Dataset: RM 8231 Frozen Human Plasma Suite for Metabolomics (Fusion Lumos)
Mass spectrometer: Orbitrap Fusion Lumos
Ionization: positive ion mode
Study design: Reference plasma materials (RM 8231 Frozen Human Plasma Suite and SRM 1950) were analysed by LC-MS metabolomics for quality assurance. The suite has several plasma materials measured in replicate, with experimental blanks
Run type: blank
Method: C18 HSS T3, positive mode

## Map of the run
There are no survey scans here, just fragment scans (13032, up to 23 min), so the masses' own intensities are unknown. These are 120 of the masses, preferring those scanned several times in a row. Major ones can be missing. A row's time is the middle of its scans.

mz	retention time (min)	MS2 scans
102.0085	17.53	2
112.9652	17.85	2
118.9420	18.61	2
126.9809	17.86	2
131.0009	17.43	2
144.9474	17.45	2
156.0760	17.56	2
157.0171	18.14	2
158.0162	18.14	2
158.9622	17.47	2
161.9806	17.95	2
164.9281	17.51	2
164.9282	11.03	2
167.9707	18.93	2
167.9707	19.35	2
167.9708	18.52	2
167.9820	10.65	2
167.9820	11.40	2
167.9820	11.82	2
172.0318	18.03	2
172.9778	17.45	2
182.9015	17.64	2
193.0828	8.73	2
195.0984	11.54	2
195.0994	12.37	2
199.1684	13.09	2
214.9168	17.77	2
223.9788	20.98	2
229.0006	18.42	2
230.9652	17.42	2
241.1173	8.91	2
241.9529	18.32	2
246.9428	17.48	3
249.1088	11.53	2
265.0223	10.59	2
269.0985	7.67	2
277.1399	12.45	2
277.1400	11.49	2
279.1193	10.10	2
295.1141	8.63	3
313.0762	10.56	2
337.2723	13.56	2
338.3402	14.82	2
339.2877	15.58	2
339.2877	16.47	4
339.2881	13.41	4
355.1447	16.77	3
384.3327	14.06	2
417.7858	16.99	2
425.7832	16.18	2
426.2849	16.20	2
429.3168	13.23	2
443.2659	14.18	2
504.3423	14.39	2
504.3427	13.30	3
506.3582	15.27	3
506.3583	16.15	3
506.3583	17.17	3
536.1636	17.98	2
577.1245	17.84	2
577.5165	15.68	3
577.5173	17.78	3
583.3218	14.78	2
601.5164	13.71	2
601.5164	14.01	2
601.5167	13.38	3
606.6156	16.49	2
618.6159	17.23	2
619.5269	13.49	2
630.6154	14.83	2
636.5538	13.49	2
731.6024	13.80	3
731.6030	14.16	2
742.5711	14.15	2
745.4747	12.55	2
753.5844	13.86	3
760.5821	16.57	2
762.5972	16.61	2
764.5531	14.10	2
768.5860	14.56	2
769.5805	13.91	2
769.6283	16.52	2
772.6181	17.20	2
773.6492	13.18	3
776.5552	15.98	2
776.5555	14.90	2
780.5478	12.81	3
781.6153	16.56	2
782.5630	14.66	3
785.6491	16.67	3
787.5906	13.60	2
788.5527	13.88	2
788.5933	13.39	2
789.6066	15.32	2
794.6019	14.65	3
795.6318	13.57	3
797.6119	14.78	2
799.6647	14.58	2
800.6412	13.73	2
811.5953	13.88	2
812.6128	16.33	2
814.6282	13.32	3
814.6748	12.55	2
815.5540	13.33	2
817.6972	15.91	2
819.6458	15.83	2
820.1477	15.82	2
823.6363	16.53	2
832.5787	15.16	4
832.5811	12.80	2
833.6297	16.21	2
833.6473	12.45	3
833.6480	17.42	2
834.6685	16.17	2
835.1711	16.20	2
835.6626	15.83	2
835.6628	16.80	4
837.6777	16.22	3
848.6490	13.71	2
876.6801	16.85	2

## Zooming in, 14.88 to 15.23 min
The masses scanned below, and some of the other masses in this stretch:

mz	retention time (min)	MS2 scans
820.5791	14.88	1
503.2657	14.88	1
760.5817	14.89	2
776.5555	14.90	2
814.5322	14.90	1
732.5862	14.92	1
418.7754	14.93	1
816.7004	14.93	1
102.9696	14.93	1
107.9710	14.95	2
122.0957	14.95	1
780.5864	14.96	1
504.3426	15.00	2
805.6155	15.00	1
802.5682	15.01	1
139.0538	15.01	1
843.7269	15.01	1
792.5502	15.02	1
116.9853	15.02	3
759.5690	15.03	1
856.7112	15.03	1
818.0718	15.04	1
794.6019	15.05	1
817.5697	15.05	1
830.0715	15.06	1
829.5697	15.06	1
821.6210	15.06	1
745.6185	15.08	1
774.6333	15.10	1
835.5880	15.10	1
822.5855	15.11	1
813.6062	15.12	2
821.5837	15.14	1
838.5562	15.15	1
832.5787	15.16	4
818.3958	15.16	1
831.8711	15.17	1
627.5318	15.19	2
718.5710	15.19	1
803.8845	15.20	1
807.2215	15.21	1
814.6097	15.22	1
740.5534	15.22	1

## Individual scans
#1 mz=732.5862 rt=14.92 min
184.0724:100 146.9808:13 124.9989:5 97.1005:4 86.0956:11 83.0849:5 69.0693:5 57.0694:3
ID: Probably PE O-36:1, C41H82NO7P, as [M+H]+.
Fragment ions:
- 184.0724 = C5H15NO4P+
- 124.9989 = C2H6O4P+
- 97.1005 = C7H13+
- 86.0956 = C5H12N+
- 83.0849 = C6H11+
- 69.0693 = C5H9+

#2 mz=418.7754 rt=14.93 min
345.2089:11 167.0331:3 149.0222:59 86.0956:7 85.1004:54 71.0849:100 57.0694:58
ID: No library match. No confident formula. Fragments with one fitting formula: 86.0956 C5H12N+, 85.1004 C6H13+, 71.0849 C5H11+, 57.0694 C4H9+.

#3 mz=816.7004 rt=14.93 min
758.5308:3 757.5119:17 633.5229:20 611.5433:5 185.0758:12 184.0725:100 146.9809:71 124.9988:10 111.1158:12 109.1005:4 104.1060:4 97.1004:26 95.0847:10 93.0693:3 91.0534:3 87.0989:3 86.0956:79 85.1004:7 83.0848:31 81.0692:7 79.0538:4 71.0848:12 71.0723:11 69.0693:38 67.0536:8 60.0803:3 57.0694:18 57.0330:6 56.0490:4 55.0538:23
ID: A weak lead: SM 42:1;O2, C47H95N2O6P, [M+H]+. What was isolated is the M+1 isotope of that ion.

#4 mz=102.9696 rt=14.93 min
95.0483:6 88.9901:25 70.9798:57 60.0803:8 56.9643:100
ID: Likely calcium adduct ion: CaCH3O3+.

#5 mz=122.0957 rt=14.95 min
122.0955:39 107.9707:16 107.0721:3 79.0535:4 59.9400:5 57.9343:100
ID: Best ion formula, uncertain: C8H12N+. Much of the strong signal is not assigned to this ion.

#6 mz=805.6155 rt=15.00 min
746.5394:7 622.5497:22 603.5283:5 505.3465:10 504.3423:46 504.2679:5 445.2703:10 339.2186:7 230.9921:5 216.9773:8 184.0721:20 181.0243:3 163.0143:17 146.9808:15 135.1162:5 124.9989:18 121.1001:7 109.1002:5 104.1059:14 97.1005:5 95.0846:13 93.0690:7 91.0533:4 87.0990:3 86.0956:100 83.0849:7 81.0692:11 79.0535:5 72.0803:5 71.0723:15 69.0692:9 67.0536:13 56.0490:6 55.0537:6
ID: Lipid SM 40:3;O2 (C45H87N2O6P, [M+Na]+); chains and positions are not fixed. This scan alone may not settle the call.
Fragment ions:
- 746.5394 = C42H78NNaO6P+ loss of C3H9N
- 504.3423 = C26H51NO6P+
- 146.9808 = C2H5NaO4P+
- 135.1162 = C10H15+
- 121.1001 = C9H13+
- 109.1002 = C8H13+
- 104.1059 = C5H14NO+
- 97.1005 = C7H13+
- 95.0846 = C7H11+
- 93.0690 = C7H9+
- 91.0533 = C7H7+
- 86.0956 = C5H12N+
- 83.0849 = C6H11+
- 81.0692 = C6H9+
- 79.0535 = C6H7+
- 72.0803 = C4H10N+
- 69.0692 = C5H9+
- 67.0536 = C5H7+
- 56.0490 = C3H6N+
- 55.0537 = C4H7+

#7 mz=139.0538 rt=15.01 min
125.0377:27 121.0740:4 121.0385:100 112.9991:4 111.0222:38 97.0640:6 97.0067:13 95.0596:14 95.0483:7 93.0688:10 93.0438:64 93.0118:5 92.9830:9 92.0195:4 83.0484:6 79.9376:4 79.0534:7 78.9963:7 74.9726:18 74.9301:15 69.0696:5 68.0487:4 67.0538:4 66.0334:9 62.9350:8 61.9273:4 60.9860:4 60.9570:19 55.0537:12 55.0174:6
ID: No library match. No confident formula. Losses from the precursor: C2H4 to 111.0222, C3H6 to 97.0067.

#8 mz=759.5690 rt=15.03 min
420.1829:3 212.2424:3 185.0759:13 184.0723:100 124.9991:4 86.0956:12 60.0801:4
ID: A weak lead: PC 34:2, C42H80NO8P, [M+H]+. What was isolated is the M+1 isotope of that ion.

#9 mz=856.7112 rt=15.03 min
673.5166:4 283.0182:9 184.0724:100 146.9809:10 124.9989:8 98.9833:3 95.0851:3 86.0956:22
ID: Ion C50H99NO7P+, likely [M+H]+ of C50H98NO7P; structure open. Class: Glycerophospholipids.
Fragment ions:
- 184.0724 = C5H15NO4P+
- 124.9989 = C2H6O4P+
- 86.0956 = C5H12N+

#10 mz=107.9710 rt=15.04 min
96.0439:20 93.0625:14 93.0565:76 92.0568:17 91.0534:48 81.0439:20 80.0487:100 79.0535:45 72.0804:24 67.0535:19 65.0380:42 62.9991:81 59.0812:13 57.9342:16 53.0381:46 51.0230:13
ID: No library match. No confident formula.

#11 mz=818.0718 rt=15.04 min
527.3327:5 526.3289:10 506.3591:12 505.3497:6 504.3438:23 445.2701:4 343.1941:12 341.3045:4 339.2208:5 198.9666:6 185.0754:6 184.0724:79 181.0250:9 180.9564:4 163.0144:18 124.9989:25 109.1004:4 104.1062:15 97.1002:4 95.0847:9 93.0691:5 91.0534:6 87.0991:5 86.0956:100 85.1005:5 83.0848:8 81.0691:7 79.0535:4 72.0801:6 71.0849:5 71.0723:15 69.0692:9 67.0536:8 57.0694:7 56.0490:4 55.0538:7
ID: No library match. No confident formula. Fragments with one fitting formula: 104.1062 C5H14NO+, 95.0847 C7H11+, 91.0534 C7H7+, 86.0956 C5H12N+, 83.0848 C6H11+, 81.0691 C6H9+, 72.0801 C4H10N+, 69.0692 C5H9+, 67.0536 C5H7+, 57.0694 C4H9+, 55.0538 C4H7+.

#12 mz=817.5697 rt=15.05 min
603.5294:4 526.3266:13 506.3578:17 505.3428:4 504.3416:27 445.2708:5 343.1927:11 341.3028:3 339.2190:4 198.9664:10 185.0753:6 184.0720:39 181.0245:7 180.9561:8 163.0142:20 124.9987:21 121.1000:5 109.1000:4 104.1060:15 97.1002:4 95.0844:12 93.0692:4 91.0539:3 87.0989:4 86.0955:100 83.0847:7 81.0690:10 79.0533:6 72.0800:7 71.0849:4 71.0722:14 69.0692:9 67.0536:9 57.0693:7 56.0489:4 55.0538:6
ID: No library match. No confident formula. Fragments with one fitting formula: 104.1060 C5H14NO+, 95.0844 C7H11+, 86.0955 C5H12N+, 83.0847 C6H11+, 81.0690 C6H9+, 79.0533 C6H7+, 72.0800 C4H10N+, 69.0692 C5H9+, 67.0536 C5H7+, 57.0693 C4H9+, 55.0538 C4H7+.

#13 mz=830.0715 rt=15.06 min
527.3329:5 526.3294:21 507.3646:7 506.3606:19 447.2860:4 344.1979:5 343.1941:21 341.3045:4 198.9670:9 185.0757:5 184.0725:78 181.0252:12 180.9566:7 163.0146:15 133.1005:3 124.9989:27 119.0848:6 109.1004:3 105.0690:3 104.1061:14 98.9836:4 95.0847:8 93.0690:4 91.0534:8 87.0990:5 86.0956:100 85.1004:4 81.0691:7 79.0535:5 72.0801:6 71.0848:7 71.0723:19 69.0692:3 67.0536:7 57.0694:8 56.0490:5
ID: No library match. No confident formula. Fragments with one fitting formula: 119.0848 C9H11+, 104.1061 C5H14NO+, 95.0847 C7H11+, 91.0534 C7H7+, 86.0956 C5H12N+, 81.0691 C6H9+, 79.0535 C6H7+, 72.0801 C4H10N+, 71.0848 C5H11+, 67.0536 C5H7+, 57.0694 C4H9+.

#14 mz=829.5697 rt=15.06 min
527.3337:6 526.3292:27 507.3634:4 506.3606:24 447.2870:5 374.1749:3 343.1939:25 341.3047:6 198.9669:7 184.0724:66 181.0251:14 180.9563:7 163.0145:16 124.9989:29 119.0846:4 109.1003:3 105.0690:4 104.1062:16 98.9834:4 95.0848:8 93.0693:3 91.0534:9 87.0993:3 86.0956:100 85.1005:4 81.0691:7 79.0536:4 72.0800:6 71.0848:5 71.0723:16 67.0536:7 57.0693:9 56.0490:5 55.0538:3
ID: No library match. No confident formula. Fragments with one fitting formula: 104.1062 C5H14NO+, 95.0848 C7H11+, 91.0534 C7H7+, 86.0956 C5H12N+, 81.0691 C6H9+, 72.0800 C4H10N+, 67.0536 C5H7+, 57.0693 C4H9+.

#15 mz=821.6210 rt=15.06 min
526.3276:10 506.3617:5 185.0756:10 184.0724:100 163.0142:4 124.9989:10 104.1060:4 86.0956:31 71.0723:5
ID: Probably PC O-40:6, C48H86NO7P, as [M+H]+. What was isolated is the M+1 isotope of that ion.

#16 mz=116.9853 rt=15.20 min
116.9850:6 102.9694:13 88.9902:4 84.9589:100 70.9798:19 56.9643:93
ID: Likely inorganic or metal-containing ion.

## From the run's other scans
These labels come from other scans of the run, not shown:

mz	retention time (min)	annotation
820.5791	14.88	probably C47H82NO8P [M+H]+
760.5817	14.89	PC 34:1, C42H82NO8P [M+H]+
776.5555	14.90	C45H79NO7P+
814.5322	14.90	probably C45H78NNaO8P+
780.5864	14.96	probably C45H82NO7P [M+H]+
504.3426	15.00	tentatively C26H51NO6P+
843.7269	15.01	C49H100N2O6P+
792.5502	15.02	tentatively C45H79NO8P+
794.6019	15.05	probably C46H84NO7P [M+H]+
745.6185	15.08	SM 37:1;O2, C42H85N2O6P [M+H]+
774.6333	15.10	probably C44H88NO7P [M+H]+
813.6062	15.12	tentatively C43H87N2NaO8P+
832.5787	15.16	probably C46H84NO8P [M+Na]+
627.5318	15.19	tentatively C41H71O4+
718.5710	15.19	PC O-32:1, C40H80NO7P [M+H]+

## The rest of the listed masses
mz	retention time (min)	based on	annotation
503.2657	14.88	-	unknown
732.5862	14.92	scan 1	likely PE O-36:1, C41H82NO7P [M+H]+
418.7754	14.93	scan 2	unknown
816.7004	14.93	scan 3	perhaps an isotope peak of C47H96N2O6P+
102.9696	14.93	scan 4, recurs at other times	probably a calcium adduct ion (perhaps background, or a peak's tail)
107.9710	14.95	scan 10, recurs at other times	unknown (perhaps background, or a peak's tail)
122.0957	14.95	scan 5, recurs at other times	tentatively C8H12N+ (the spectrum may be mixed) (perhaps background, or a peak's tail)
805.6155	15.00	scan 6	likely SM 40:3;O2, C45H87N2O6P [M+Na]+
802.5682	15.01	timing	probably [M+Na]+ of the molecule that gives 780.5864 (C45H82NO7P)
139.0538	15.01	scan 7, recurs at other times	unknown (perhaps background, or a peak's tail)
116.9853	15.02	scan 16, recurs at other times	probably an inorganic or metal-containing ion (perhaps background, or a peak's tail)
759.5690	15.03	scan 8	perhaps an isotope peak of C42H81NO8P+
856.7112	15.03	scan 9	probably C50H98NO7P [M+H]+
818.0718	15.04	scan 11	unknown
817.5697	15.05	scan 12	unknown
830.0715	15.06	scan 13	unknown
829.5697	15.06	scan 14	unknown
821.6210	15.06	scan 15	perhaps an isotope peak of C48H87NO7P+
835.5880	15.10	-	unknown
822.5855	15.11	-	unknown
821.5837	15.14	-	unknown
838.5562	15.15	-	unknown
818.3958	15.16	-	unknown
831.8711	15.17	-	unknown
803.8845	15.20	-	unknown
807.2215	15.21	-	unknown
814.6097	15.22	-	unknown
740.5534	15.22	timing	probably [M+Na]+ of the molecule that gives 718.5710 (PC O-32:1)

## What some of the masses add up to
- At 14.96 min, 2 masses probably come from one molecule, C45H82NO7P: 780.5864 [M+H]+ and 802.5682 [M+Na]+.
- At 15.19 min, 2 masses probably come from one molecule, PC O-32:1 (C40H80NO7P): 718.5710 [M+H]+ and 740.5534 [M+Na]+.